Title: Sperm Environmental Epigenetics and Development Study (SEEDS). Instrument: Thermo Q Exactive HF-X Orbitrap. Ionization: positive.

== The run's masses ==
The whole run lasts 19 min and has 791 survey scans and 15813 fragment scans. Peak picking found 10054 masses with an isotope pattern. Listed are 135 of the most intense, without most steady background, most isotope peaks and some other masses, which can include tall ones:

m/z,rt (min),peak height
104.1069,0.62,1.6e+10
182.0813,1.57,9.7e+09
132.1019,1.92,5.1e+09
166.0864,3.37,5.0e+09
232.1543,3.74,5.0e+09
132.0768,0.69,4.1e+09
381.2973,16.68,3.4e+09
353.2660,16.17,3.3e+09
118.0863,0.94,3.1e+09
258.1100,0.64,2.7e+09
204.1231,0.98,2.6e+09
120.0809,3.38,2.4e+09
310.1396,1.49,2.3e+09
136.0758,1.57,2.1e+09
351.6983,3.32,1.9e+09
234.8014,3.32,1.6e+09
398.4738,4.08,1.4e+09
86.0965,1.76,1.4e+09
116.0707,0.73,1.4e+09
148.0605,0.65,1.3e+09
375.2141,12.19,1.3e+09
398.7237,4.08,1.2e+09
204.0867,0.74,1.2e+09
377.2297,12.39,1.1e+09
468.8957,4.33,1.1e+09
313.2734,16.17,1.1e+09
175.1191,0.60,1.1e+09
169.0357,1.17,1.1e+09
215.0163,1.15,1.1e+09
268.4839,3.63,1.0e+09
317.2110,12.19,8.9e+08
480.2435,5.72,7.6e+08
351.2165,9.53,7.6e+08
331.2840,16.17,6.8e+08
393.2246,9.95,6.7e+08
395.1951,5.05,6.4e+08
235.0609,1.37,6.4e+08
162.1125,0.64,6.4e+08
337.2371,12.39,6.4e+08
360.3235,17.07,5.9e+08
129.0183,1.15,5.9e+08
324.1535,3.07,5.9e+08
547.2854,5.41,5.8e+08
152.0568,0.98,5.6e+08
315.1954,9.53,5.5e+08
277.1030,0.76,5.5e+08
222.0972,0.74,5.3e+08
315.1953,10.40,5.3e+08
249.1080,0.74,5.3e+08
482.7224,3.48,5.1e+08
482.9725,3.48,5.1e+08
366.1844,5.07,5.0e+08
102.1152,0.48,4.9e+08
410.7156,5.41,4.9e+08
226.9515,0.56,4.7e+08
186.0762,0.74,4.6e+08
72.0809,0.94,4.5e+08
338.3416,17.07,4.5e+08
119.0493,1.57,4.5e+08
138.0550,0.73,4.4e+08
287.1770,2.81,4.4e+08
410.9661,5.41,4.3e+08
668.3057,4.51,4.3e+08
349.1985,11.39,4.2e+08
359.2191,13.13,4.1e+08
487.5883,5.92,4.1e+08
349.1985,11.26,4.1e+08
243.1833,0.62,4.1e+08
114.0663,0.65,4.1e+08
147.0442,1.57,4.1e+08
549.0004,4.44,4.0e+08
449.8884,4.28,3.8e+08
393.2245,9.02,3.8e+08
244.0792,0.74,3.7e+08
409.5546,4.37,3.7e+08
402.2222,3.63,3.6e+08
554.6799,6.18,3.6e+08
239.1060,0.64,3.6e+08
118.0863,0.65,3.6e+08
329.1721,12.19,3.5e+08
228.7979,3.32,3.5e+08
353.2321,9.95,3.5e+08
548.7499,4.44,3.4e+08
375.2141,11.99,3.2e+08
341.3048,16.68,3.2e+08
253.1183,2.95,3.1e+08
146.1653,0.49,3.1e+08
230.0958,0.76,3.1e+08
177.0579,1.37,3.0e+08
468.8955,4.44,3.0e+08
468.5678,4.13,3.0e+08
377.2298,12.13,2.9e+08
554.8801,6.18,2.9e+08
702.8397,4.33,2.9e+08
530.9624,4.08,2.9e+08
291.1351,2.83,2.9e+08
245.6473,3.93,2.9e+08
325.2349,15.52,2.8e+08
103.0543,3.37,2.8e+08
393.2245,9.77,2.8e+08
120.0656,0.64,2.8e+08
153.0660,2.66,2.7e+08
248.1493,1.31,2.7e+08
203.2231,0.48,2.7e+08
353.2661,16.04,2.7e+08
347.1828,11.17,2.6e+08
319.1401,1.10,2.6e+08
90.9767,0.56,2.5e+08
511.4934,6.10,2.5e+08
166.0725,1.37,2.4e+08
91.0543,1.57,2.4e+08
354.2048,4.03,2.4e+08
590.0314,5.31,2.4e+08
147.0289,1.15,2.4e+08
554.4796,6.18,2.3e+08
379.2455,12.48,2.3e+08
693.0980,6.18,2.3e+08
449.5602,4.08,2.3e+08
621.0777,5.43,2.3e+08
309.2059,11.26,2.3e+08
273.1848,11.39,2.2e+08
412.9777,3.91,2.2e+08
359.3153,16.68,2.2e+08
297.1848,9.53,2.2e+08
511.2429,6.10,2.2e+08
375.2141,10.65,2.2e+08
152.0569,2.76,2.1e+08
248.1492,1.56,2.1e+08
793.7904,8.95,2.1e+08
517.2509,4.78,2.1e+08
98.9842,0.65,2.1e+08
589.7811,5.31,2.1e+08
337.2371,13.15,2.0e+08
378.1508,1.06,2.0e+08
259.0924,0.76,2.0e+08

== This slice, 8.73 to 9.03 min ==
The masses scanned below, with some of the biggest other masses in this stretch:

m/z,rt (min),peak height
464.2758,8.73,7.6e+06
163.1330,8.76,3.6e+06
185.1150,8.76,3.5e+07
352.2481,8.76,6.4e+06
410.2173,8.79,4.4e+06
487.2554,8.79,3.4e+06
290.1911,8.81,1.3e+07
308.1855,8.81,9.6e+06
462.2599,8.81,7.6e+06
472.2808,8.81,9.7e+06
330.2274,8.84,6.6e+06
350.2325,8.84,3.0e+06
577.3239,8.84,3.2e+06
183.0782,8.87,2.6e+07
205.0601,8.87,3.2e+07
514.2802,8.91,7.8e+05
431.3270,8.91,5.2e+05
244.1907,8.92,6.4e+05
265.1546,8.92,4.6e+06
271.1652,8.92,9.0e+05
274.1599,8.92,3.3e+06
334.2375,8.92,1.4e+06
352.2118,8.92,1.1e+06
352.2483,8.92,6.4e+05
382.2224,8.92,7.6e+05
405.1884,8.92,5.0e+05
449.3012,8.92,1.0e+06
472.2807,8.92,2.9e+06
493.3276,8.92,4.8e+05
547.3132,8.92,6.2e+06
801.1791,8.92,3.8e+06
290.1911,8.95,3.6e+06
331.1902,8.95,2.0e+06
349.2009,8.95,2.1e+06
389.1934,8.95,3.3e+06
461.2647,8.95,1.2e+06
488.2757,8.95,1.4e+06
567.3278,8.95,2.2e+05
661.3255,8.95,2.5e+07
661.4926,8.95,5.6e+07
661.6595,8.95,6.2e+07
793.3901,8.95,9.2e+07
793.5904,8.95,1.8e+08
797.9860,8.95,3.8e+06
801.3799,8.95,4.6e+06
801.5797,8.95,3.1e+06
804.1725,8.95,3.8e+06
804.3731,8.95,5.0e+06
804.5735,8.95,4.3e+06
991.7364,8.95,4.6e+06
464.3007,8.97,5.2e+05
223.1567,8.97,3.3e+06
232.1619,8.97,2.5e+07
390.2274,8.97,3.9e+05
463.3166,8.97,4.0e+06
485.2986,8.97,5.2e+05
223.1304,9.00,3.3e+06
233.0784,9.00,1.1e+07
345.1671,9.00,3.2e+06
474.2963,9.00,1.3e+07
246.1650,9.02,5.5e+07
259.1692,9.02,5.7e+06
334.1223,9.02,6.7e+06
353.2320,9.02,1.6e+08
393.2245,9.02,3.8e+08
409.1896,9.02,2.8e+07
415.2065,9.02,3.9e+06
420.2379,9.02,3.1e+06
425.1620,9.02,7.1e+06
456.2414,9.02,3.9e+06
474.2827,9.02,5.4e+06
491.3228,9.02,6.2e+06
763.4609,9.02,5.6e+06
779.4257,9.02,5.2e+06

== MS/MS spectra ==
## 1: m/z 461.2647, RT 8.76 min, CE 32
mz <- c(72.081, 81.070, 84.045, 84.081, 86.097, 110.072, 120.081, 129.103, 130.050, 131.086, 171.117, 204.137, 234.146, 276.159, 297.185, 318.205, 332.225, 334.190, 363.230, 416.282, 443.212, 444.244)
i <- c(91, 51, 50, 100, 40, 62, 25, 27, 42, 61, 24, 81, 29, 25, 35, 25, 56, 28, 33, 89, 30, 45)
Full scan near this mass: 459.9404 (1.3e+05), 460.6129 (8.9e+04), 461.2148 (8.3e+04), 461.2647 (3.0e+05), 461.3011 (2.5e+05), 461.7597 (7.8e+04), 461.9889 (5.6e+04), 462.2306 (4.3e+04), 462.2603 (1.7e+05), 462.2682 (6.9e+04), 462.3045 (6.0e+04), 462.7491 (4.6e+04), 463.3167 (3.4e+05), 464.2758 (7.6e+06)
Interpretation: Ion formula probably C25H37N2O6+. A better scan would help confirm this. Confidence 0.76. The spectrum may be mixed.
Peaks: 334.190 C18H26N2O4+•; 332.225 C23H28N2+•; 297.185 C20H25O2+; 171.117 C13H15+; 131.086 C10H11+; 130.050 C5H8NO3+; 129.103 C6H13N2O+; 120.081 C8H10N+; 86.097 C5H12N+; 84.081 C5H10N+; 84.045 C4H6NO+; 81.070 C6H9+; 72.081 C4H10N+

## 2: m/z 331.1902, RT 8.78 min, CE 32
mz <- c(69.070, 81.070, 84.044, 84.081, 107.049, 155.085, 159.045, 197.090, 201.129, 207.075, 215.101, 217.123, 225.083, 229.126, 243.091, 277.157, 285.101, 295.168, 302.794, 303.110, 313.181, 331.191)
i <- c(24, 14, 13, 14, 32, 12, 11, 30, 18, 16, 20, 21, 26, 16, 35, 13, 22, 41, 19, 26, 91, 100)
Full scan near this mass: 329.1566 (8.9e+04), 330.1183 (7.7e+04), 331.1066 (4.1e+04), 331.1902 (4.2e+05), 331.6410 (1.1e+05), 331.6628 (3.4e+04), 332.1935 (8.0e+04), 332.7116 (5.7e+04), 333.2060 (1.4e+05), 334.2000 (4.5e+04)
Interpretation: Mass differences fit H2O to 313.181, 2 H2O to 295.168. By mass alone: 155.085 C12H11+, 107.049 C7H7O+, 84.081 C5H10N+, 84.044 C4H6NO+, 81.070 C6H9+, 69.070 C5H9+.

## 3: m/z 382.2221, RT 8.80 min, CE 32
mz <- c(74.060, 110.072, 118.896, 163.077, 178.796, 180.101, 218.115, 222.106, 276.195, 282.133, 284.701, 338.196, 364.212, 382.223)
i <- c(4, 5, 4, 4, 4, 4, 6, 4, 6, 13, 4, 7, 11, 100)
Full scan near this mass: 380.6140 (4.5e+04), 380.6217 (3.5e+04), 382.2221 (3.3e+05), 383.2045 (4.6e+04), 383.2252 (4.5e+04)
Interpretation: Ion formula probably C20H32NO6+.

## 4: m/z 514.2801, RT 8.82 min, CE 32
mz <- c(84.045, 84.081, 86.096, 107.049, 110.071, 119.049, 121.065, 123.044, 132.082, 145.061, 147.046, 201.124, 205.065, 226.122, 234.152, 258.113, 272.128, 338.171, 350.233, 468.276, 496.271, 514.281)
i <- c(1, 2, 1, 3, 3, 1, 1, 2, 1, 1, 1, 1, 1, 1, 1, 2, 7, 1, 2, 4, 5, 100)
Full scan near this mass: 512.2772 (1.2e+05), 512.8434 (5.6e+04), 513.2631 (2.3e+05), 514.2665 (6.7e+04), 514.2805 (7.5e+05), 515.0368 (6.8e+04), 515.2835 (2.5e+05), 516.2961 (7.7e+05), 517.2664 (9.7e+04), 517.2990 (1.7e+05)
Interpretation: Ion formula C29H40NO7+; adduct and structure open. Confidence 0.93.
Peaks: 514.281 precursor; 496.271 C29H38NO6+ (H2O lost); 468.276 C28H38NO5+ (CH2O2 lost); 350.233 C20H32NO4+; 272.128 C16H18NO3+; 258.113 C15H16NO3+; 226.122 C15H16NO+; 205.065 C15H9O+; 123.044 C7H7O2+; 121.065 C8H9O+; 119.049 C8H7O+; 107.049 C7H7O+; 86.096 C5H12N+; 84.081 C5H10N+; 84.045 C4H6NO+

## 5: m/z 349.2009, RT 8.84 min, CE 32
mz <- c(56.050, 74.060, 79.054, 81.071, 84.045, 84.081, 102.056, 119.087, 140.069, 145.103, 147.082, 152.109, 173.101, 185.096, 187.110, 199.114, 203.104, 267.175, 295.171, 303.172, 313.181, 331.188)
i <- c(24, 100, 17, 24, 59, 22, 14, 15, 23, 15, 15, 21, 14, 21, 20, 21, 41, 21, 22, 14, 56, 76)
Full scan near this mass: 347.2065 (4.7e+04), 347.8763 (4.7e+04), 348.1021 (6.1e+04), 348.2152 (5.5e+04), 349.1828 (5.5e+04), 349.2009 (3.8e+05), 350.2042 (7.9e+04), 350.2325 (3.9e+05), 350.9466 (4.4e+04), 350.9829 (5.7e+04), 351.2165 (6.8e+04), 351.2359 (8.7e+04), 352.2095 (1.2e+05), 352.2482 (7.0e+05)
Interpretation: Mass differences fit 2 H2O to 313.181. By mass alone: 84.081 C5H10N+, 84.045 C4H6NO+, 79.054 C6H7+, 74.060 C3H8NO+, 56.050 C3H6N+.

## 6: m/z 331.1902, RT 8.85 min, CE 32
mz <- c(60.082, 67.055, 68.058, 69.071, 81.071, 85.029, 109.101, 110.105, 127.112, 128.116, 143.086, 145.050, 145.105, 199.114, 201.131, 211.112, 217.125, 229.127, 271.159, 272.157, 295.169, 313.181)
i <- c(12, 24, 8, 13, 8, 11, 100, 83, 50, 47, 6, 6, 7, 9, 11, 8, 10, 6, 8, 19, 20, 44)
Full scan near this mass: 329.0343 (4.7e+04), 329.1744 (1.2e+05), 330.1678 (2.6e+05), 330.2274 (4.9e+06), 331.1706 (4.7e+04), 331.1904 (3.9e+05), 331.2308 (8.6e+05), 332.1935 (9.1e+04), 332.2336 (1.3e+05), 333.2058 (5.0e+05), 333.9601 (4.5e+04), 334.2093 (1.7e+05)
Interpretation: Ion formula C20H27O4+; adduct and structure open. Confidence 0.98.
Peaks: 313.181 C20H25O3+ (H2O lost); 295.169 C20H23O2+ (2 H2O lost); 211.112 C15H15O+; 145.050 C6H9O4+; 143.086 C11H11+; 127.112 C8H15O+; 109.101 C8H13+; 85.029 C4H5O2+; 81.071 C6H9+; 69.071 C5H9+; 67.055 C5H7+

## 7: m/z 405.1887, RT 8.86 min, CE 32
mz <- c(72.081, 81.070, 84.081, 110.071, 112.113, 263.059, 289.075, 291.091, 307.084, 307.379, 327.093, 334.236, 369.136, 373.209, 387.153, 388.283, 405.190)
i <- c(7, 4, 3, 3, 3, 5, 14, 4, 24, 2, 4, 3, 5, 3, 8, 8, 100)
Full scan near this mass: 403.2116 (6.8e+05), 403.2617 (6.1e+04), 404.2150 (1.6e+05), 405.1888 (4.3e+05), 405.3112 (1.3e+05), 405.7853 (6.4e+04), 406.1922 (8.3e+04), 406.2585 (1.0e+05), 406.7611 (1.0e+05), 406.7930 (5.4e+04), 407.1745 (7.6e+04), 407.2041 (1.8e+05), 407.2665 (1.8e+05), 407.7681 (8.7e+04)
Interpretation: By mass alone: 112.113 C7H14N+, 110.071 C5H8N3+, 84.081 C5H10N+, 81.070 C6H9+, 72.081 C4H10N+.

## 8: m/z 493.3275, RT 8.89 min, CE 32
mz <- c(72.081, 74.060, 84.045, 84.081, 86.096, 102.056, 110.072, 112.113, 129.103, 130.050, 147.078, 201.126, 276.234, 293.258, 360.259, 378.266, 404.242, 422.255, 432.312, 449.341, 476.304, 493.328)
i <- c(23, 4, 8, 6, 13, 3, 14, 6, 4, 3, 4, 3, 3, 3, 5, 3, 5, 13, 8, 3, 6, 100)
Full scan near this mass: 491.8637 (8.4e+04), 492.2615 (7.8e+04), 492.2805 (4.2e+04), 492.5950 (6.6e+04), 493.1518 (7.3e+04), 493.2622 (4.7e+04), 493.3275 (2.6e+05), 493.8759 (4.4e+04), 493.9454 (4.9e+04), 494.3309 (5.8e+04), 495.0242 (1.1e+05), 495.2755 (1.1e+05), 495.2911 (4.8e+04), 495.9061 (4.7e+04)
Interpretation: Ion formula probably C27H45N2O6+. Another ion of the same compound would help confirm this. Confidence 0.62. The spectrum may be mixed.
Peaks: 493.328 precursor; 432.312 C26H42NO4+ (CH3NO2 lost); 422.255 C23H36NO6+ (C4H9N lost); 404.242 C23H34NO5+ (C4H11NO lost); 378.266 C25H34N2O+•; 293.258 C18H33N2O+; 130.050 C5H8NO3+; 129.103 C6H13N2O+; 112.113 C7H14N+; 102.056 C4H8NO2+; 86.096 C5H12N+; 84.081 C5H10N+; 84.045 C4H6NO+; 74.060 C3H8NO+; 72.081 C4H10N+

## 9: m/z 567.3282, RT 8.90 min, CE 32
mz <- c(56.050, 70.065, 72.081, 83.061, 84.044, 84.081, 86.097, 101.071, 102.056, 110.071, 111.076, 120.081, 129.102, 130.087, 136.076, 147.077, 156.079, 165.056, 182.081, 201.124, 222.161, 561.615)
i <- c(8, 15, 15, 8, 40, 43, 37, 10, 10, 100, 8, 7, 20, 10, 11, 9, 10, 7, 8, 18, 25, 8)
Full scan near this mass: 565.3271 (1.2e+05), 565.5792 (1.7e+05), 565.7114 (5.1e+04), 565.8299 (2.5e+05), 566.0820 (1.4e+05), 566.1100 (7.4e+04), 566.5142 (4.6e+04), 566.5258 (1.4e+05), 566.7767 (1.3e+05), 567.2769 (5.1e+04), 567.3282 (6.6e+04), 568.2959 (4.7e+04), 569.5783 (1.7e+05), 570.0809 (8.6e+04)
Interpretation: By mass alone: 147.077 C5H11N2O3+, 136.076 C8H10NO+, 130.087 C6H12NO2+, 129.102 C6H13N2O+, 120.081 C8H10N+, 110.071 C5H8N3+, 101.071 C4H9N2O+, 86.097 C5H12N+, 84.081 C5H10N+, 84.044 C4H6NO+, 83.061 C4H7N2+, 72.081 C4H10N+, 70.065 C4H8N+, 56.050 C3H6N+. The spectrum may be mixed.

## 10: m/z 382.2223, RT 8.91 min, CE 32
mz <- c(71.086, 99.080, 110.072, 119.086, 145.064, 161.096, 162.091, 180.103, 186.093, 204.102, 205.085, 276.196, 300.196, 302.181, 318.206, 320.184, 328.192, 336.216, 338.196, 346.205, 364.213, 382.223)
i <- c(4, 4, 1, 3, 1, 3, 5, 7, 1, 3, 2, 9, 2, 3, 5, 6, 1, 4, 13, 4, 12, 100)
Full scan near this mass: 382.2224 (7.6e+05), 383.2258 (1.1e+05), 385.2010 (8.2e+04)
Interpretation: Ion formula C20H32NO6+; adduct and structure open. Confidence 0.93.
Peaks: 382.223 precursor; 364.213 C20H30NO5+ (H2O lost); 338.196 C18H28NO5+ (C2H4O lost); 318.206 C19H28NO3+ (CH2O2 + H2O lost); 300.196 C19H26NO2+; 276.196 C17H26NO2+; 205.085 C12H13O3+; 204.102 C12H14NO2+; 180.103 C10H14NO2+; 162.091 C10H12NO+; 161.096 C11H13O+; 119.086 C9H11+; 99.080 C6H11O+; 71.086 C5H11+

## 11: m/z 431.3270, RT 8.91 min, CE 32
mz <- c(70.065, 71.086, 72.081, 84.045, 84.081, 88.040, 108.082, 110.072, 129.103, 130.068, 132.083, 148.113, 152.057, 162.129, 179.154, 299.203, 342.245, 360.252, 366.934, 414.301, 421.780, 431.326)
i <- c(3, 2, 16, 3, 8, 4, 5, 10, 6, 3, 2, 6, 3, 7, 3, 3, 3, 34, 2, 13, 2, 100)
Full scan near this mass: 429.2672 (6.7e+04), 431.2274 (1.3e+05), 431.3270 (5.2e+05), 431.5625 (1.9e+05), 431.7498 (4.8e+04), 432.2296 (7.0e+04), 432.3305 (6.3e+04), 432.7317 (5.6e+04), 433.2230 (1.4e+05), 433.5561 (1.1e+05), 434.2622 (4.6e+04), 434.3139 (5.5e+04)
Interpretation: Mass differences fit NH3 to 414.301. By mass alone: 110.072 C5H8N3+, 88.040 C3H6NO2+, 84.081 C5H10N+, 84.045 C4H6NO+, 72.081 C4H10N+, 71.086 C5H11+, 70.065 C4H8N+.

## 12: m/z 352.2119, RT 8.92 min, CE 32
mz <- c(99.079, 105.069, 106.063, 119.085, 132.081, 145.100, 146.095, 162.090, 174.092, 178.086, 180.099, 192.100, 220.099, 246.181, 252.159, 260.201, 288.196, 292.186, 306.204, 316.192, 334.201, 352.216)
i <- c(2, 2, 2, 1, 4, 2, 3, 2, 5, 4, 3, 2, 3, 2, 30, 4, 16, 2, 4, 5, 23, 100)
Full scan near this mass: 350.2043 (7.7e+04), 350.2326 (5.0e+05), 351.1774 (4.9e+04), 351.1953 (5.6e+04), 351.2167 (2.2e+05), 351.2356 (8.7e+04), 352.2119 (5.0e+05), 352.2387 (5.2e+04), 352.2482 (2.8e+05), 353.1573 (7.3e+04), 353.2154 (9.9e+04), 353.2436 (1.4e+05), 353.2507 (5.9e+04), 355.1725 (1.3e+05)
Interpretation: Mass differences fit H2O to 334.201, 2 H2O to 316.192, CH2O2 + H2O to 288.196. By mass alone: 132.081 C9H10N+.

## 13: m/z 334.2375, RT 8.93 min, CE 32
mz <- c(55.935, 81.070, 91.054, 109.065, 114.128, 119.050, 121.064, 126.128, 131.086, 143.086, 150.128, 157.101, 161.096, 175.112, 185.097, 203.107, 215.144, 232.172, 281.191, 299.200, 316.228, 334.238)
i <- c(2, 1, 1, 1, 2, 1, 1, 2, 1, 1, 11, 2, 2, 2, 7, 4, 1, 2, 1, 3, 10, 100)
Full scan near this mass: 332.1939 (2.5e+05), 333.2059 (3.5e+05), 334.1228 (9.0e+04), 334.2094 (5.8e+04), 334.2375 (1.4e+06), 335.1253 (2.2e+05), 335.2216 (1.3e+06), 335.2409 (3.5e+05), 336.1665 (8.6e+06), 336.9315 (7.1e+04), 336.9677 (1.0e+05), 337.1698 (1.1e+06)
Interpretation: Ion formula C20H32NO3+; adduct and structure open. Confidence 0.99.
Peaks: 334.238 precursor; 316.228 C20H30NO2+ (H2O lost); 299.200 C20H27O2+ (H2O + NH3 lost); 281.191 C20H25O+ (2 H2O + NH3 lost); 215.144 C15H19O+; 203.107 C13H15O2+; 175.112 C12H15O+; 161.096 C11H13O+; 157.101 C12H13+; 150.128 C10H16N+; 143.086 C11H11+; 131.086 C10H11+; 126.128 C8H16N+; 121.064 C8H9O+; 119.050 C8H7O+; 114.128 C7H16N+; 109.065 C7H9O+; 91.054 C7H7+; 81.070 C6H9+

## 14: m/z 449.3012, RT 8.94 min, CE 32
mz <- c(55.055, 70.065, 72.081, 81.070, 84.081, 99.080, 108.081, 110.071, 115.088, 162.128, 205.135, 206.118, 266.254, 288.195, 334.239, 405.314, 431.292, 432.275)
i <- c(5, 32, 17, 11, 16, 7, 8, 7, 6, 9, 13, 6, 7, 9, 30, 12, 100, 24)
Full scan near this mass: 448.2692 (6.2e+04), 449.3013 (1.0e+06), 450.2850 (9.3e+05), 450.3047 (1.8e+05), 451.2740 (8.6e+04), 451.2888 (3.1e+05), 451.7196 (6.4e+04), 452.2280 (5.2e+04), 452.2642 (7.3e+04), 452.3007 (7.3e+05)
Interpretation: Ion formula C25H41N2O5+; adduct and structure open. Confidence 0.99.
Peaks: 432.275 C25H38NO5+ (NH3 lost); 431.292 C25H39N2O4+ (H2O lost); 334.239 C20H32NO3+; 288.195 C18H26NO2+; 206.118 C12H16NO2+; 162.128 C11H16N+; 115.088 C5H11N2O+; 108.081 C7H10N+; 99.080 C6H11O+; 84.081 C5H10N+; 81.070 C6H9+; 72.081 C4H10N+; 70.065 C4H8N+; 55.055 C4H7+

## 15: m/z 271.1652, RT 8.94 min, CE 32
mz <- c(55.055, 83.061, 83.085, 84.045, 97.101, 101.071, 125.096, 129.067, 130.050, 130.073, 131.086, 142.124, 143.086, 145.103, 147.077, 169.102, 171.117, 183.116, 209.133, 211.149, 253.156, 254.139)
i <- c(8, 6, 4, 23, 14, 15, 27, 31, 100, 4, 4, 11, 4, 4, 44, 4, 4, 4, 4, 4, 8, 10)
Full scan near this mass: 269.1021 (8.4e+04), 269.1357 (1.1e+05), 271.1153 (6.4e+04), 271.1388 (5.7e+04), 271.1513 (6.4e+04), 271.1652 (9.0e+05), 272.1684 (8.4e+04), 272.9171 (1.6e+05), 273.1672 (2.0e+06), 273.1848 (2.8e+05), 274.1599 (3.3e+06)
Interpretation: C13H22N2O4, seen as [M+H]+: FA 8:1 amide of glutamine.
Peaks: 254.139 C13H20NO4+ (NH3 lost); 253.156 C13H21N2O3+ (H2O lost); 147.077 C5H11N2O3+; 130.050 C5H8NO3+; 129.067 C5H9N2O2+; 125.096 C8H13O+; 101.071 C4H9N2O+; 97.101 C7H13+; 84.045 C4H6NO+; 83.085 C6H11+; 83.061 C4H7N2+; 55.055 C4H7+

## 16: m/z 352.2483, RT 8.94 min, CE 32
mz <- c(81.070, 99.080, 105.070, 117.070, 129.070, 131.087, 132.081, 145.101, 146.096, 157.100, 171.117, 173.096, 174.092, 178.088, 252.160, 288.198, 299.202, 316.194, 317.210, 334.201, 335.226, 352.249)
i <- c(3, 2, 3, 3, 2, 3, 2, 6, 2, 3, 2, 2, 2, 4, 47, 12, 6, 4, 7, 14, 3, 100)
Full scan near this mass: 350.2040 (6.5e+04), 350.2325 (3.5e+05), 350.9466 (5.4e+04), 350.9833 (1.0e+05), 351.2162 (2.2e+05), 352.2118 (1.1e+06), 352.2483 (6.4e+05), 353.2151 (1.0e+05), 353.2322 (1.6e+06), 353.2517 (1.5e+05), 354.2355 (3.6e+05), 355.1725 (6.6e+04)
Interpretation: Ion formula probably C20H34NO4+. Confidence 0.86. The spectrum may be mixed.
Peaks: 352.249 precursor; 299.202 C20H27O2+ (2 H2O + NH3 lost); 252.160 C14H22NO3+; 174.092 C11H12NO+; 173.096 C12H13O+; 171.117 C13H15+; 157.100 C12H13+; 145.101 C11H13+; 132.081 C9H10N+; 131.087 C10H11+; 129.070 C10H9+; 117.070 C9H9+; 105.070 C8H9+; 99.080 C6H11O+; 81.070 C6H9+

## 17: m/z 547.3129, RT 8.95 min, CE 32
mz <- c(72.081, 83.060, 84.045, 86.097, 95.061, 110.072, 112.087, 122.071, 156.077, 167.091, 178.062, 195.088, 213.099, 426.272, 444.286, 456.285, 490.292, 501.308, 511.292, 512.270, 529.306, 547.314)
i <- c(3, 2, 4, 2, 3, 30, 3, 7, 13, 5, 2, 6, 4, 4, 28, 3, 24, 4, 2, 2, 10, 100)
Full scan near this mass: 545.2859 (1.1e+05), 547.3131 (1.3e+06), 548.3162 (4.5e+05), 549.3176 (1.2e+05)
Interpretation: Likely formula C28H42N4O7 ([M+H]+, ion C28H43N4O7+). Confidence 0.74.
Peaks: 547.314 precursor; 511.292 C28H39N4O5+ (2 H2O lost); 501.308 C27H41N4O5+ (CH2O2 lost); 490.292 C26H40N3O6+ (C2H3NO lost); 456.285 C26H38N3O4+ (C2H5NO3 lost); 444.286 C25H38N3O4+; 426.272 C22H38N2O6+•; 213.099 C8H13N4O3+; 195.088 C8H11N4O2+; 178.062 C8H8N3O2+; 167.091 C6H15O5+; 156.077 C6H10N3O2+; 122.071 C6H8N3+; 112.087 C5H10N3+; 110.072 C5H8N3+; 95.061 C5H7N2+; 86.097 C5H12N+; 84.045 C4H6NO+; 83.060 C4H7N2+; 72.081 C4H10N+

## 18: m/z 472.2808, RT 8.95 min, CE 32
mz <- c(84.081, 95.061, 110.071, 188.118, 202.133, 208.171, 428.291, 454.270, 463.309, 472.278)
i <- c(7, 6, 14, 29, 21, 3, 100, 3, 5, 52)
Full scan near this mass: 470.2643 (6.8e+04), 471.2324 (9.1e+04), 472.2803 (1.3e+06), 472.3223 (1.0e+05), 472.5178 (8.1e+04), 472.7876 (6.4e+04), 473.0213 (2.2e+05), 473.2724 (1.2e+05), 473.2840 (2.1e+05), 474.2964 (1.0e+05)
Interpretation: Candidate ion formulas, none certain: C26H38N3O5+ 0.80. If right, neutral C26H37N3O5, [M+H]+. Under C26H38N3O5+: fragment formulas: 428.291 C25H38N3O3+, 202.133 C12H16N3+, 188.118 C11H14N3+, 110.071 C5H8N3+, 95.061 C5H7N2+, 84.081 C5H10N+. Mass differences fit CO2 to 428.291.

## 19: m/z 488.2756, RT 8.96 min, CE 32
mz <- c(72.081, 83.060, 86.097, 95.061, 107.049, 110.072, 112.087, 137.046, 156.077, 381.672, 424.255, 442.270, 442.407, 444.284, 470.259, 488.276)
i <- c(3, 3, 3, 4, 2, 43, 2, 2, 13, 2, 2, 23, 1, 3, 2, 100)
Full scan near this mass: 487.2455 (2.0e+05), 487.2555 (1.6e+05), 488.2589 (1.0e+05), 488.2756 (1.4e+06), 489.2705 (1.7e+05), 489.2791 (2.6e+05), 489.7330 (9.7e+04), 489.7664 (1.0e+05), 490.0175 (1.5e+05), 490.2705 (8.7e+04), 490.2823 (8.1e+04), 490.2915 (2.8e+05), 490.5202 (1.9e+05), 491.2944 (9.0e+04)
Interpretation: Ion formula probably C26H38N3O6+. Confidence 0.66.
Peaks: 488.276 precursor; 442.270 C25H36N3O4+ (CH2O2 lost); 156.077 C6H10N3O2+; 112.087 C5H10N3+; 110.072 C5H8N3+; 95.061 C5H7N2+; 86.097 C5H12N+; 83.060 C4H7N2+; 72.081 C4H10N+

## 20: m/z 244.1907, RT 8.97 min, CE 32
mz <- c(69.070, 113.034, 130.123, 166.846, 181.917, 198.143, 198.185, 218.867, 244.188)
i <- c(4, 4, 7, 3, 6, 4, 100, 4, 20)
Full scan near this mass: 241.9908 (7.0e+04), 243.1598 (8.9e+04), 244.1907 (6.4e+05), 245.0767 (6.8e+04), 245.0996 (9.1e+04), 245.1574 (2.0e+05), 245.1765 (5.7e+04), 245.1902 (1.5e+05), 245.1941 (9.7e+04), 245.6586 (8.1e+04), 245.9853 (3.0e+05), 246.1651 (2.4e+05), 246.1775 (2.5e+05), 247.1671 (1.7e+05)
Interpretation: Likely formula C13H25NO3 ([M+H]+, ion C13H26NO3+). Confidence 0.96. Likely class: Carboxylic acids and derivatives.
Peaks: 198.185 C12H24NO+ (CH2O2 lost); 130.123 C7H16NO+

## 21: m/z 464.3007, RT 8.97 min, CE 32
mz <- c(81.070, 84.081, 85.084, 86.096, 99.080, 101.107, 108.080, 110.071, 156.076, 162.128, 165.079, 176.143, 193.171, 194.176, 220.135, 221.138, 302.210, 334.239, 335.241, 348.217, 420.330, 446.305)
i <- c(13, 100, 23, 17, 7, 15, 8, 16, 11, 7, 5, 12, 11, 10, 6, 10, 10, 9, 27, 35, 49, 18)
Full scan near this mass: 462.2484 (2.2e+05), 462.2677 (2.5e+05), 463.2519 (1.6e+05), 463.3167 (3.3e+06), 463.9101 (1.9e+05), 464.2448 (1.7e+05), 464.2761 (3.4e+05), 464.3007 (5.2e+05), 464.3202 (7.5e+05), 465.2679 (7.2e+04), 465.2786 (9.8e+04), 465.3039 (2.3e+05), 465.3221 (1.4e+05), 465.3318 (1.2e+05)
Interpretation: Likely formula C26H41NO6 ([M+H]+, ion C26H42NO6+). Confidence 0.74. The spectrum may be mixed.
Peaks: 348.217 C20H30NO4+; 334.239 C20H32NO3+; 176.143 C12H18N+; 162.128 C11H16N+; 108.080 C7H10N+; 99.080 C6H11O+; 86.096 C5H12N+; 84.081 C5H10N+; 81.070 C6H9+

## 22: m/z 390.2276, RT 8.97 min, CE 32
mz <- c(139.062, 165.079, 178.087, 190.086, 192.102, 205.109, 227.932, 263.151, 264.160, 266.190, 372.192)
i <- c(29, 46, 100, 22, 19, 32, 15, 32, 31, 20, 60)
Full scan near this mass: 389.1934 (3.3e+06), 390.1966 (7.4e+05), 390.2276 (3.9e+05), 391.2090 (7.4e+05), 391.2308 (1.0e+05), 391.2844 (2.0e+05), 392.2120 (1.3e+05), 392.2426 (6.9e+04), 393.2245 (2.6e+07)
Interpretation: Ion formula C22H32NO5+; adduct and structure open. A better scan would help confirm this. Confidence 0.93. The spectrum may be mixed.
Peaks: 266.190 C19H24N+; 264.160 C15H22NO3+; 205.109 C12H15NO2+•; 192.102 C11H14NO2+; 190.086 C11H12NO2+; 178.087 C10H12NO2+; 165.079 C9H11NO2+•; 139.062 C7H9NO2+•

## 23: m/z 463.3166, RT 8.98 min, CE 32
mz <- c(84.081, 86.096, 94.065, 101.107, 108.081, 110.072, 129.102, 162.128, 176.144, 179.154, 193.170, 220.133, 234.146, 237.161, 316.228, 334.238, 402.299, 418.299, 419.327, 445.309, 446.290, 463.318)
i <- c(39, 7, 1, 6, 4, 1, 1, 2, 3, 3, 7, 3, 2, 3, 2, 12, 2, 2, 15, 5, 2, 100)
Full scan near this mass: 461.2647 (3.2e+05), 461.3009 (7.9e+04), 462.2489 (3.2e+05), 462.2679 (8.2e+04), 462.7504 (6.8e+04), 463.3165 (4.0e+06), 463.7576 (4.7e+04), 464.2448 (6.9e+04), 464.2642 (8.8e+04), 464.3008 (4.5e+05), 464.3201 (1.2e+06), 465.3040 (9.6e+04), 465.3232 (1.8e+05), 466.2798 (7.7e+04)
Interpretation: Ion formula probably C26H43N2O5+. Confidence 0.83.
Peaks: 463.318 precursor; 446.290 C26H40NO5+ (NH3 lost); 419.327 C25H43N2O3+ (CO2 lost); 334.238 C20H32NO3+; 316.228 C20H30NO2+; 220.133 C13H18NO2+; 193.170 C12H21N2+; 179.154 C11H19N2+; 176.144 C12H18N+; 162.128 C11H16N+; 108.081 C7H10N+; 101.107 C5H13N2+; 86.096 C5H12N+; 84.081 C5H10N+

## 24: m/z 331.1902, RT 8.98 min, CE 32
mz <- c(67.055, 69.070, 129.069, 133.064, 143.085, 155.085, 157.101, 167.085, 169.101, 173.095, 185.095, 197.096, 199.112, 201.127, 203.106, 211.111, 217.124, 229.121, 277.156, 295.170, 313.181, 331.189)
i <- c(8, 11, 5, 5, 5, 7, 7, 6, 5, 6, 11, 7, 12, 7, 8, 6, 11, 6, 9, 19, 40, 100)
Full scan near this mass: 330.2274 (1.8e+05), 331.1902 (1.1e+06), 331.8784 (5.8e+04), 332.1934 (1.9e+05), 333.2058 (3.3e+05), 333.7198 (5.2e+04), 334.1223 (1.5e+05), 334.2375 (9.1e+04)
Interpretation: Ion formula C20H27O4+; adduct and structure open. Confidence 1.00.
Peaks: 331.189 precursor; 313.181 C20H25O3+ (H2O lost); 295.170 C20H23O2+ (2 H2O lost); 217.124 C14H17O2+; 201.127 C14H17O+; 199.112 C14H15O+; 197.096 C14H13O+; 169.101 C13H13+; 167.085 C13H11+; 157.101 C12H13+; 155.085 C12H11+; 143.085 C11H11+; 129.069 C10H9+; 69.070 C5H9+; 67.055 C5H7+

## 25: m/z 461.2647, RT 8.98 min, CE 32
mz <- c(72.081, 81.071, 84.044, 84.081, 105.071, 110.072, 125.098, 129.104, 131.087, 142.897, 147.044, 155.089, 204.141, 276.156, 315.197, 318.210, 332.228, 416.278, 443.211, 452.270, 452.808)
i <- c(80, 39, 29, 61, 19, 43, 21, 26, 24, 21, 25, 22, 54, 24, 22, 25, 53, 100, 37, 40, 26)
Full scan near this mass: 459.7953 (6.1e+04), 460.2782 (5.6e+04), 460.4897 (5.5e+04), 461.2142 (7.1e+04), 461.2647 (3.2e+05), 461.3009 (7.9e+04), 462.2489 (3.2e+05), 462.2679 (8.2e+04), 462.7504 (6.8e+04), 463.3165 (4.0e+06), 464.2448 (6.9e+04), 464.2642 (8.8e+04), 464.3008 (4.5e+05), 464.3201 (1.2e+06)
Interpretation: Ion formula probably C25H37N2O6+. A better scan would help confirm this.

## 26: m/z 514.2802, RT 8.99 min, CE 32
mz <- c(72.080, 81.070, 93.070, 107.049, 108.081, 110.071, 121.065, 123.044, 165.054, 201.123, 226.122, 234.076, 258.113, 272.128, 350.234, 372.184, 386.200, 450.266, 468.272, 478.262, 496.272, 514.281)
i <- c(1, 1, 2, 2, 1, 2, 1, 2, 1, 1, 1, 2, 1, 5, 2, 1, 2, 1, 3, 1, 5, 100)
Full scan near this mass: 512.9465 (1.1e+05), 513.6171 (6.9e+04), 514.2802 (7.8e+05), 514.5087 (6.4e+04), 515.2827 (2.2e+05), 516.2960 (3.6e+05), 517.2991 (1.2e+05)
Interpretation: Ion formula C29H40NO7+; adduct and structure open. Confidence 0.93.
Peaks: 514.281 precursor; 496.272 C29H38NO6+ (H2O lost); 350.234 C20H32NO4+; 272.128 C16H18NO3+; 258.113 C15H16NO3+; 234.076 C12H12NO4+; 123.044 C7H7O2+; 121.065 C8H9O+; 108.081 C7H10N+; 107.049 C7H7O+; 93.070 C7H9+; 81.070 C6H9+; 72.080 C4H10N+

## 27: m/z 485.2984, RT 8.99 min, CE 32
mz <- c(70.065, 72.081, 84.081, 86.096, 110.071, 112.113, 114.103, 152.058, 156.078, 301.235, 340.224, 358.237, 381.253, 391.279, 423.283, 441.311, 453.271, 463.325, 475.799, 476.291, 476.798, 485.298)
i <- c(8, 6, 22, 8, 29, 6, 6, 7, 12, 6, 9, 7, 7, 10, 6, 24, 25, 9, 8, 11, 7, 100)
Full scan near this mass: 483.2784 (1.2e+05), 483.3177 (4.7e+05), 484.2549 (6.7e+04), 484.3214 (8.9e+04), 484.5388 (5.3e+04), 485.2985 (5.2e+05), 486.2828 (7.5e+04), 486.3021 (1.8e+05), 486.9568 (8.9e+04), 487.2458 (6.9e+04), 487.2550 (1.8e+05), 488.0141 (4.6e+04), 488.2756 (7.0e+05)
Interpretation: Ion formula probably C26H42N2NaO5+. A better scan would help confirm this. Confidence 0.79.
Peaks: 485.298 precursor; 441.311 C25H42N2NaO3+ (CO2 lost); 358.237 C20H33NNaO3+; 340.224 C20H31NNaO2+; 156.078 C9H11NNa+; 152.058 C7H8N2O2+•; 112.113 C7H14N+; 86.096 C5H12N+; 84.081 C5H10N+; 72.081 C4H10N+; 70.065 C4H8N+
Candidates for C26H42N2O5 [M+Na]+, with the chance of each: 8% CCCCCC(O)C=CC1=C(CC=CCCCC=O)C(C)N(CCCCC(N)C(=O)O)C1=O (in silico); 3% CCCCCC(O)C=CC1C=CC(=O)C1CC=CCCCC(=O)NC(CCCCN)C(=O)O (in silico); 89% none of these

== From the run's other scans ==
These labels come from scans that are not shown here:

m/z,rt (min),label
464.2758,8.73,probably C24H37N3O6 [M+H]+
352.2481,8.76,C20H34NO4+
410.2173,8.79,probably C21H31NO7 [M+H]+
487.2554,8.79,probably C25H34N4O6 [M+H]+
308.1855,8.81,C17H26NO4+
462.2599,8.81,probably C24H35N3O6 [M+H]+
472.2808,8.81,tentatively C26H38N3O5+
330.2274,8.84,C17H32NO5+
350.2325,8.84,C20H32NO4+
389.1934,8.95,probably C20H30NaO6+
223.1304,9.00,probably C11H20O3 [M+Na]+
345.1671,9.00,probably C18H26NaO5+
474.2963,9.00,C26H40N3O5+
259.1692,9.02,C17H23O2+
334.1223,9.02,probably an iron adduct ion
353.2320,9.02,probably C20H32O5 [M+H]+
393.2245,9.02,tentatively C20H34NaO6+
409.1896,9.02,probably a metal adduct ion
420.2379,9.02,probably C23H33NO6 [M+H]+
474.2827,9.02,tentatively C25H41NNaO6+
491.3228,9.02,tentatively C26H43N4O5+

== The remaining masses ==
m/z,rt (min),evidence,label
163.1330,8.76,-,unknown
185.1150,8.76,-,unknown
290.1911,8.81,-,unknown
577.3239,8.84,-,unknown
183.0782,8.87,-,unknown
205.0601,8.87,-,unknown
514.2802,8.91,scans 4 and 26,C29H40NO7+
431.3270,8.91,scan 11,unknown
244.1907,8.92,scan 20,probably C13H25NO3 [M+H]+
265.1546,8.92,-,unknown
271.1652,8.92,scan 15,"putatively FA 8:1 amide of glutamine, C13H22N2O4 [M+H]+"
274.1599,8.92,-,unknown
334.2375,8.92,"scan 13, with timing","C20H32NO3+, probably an in-source fragment of the molecule that gives 449.3012 (C25H41N2O5+)"
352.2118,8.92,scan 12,unknown
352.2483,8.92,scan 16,tentatively C20H34NO4+ (the spectrum may be mixed)
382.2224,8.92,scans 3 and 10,tentatively C20H32NO6+
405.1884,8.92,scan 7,unknown
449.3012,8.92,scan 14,C25H41N2O5+
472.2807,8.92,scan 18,unknown
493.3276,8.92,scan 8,tentatively C27H45N2O6+ (the spectrum may be mixed)
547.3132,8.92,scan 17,probably C28H42N4O7 [M+H]+
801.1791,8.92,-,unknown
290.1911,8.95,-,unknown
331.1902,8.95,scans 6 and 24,C20H27O4+
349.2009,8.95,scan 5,unknown
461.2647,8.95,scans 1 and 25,tentatively C25H37N2O6+ (the spectrum may be mixed)
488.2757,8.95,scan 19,tentatively C26H38N3O6+
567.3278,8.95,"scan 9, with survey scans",probably an isotope peak of 565.3278
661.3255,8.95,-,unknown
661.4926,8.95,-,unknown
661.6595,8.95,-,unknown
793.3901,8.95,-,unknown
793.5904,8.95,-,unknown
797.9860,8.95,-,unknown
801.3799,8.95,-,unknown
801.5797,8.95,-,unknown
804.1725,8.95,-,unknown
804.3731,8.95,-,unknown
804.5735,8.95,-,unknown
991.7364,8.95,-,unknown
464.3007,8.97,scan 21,probably C26H41NO6 [M+H]+ (the spectrum may be mixed)
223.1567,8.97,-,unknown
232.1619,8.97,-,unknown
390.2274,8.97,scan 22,probably C22H32NO5+ (the spectrum may be mixed)
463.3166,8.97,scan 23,tentatively C26H43N2O5+
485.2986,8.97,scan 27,tentatively C26H42N2NaO5+
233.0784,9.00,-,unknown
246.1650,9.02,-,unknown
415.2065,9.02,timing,probably [M+2Na-H]+ of the molecule that gives 393.2245 (tentatively C20H34O6)
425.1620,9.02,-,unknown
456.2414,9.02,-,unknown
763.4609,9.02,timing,probably [2M+Na]+ of the molecule that gives 393.2245 (tentatively C20H34O6)
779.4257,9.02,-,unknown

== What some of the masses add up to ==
- At 9.02 min, 3 masses probably come from one molecule, C20H34O6: 393.2245 [M+Na]+, 415.2065 [M+2Na-H]+ and 763.4609 [2M+Na]+.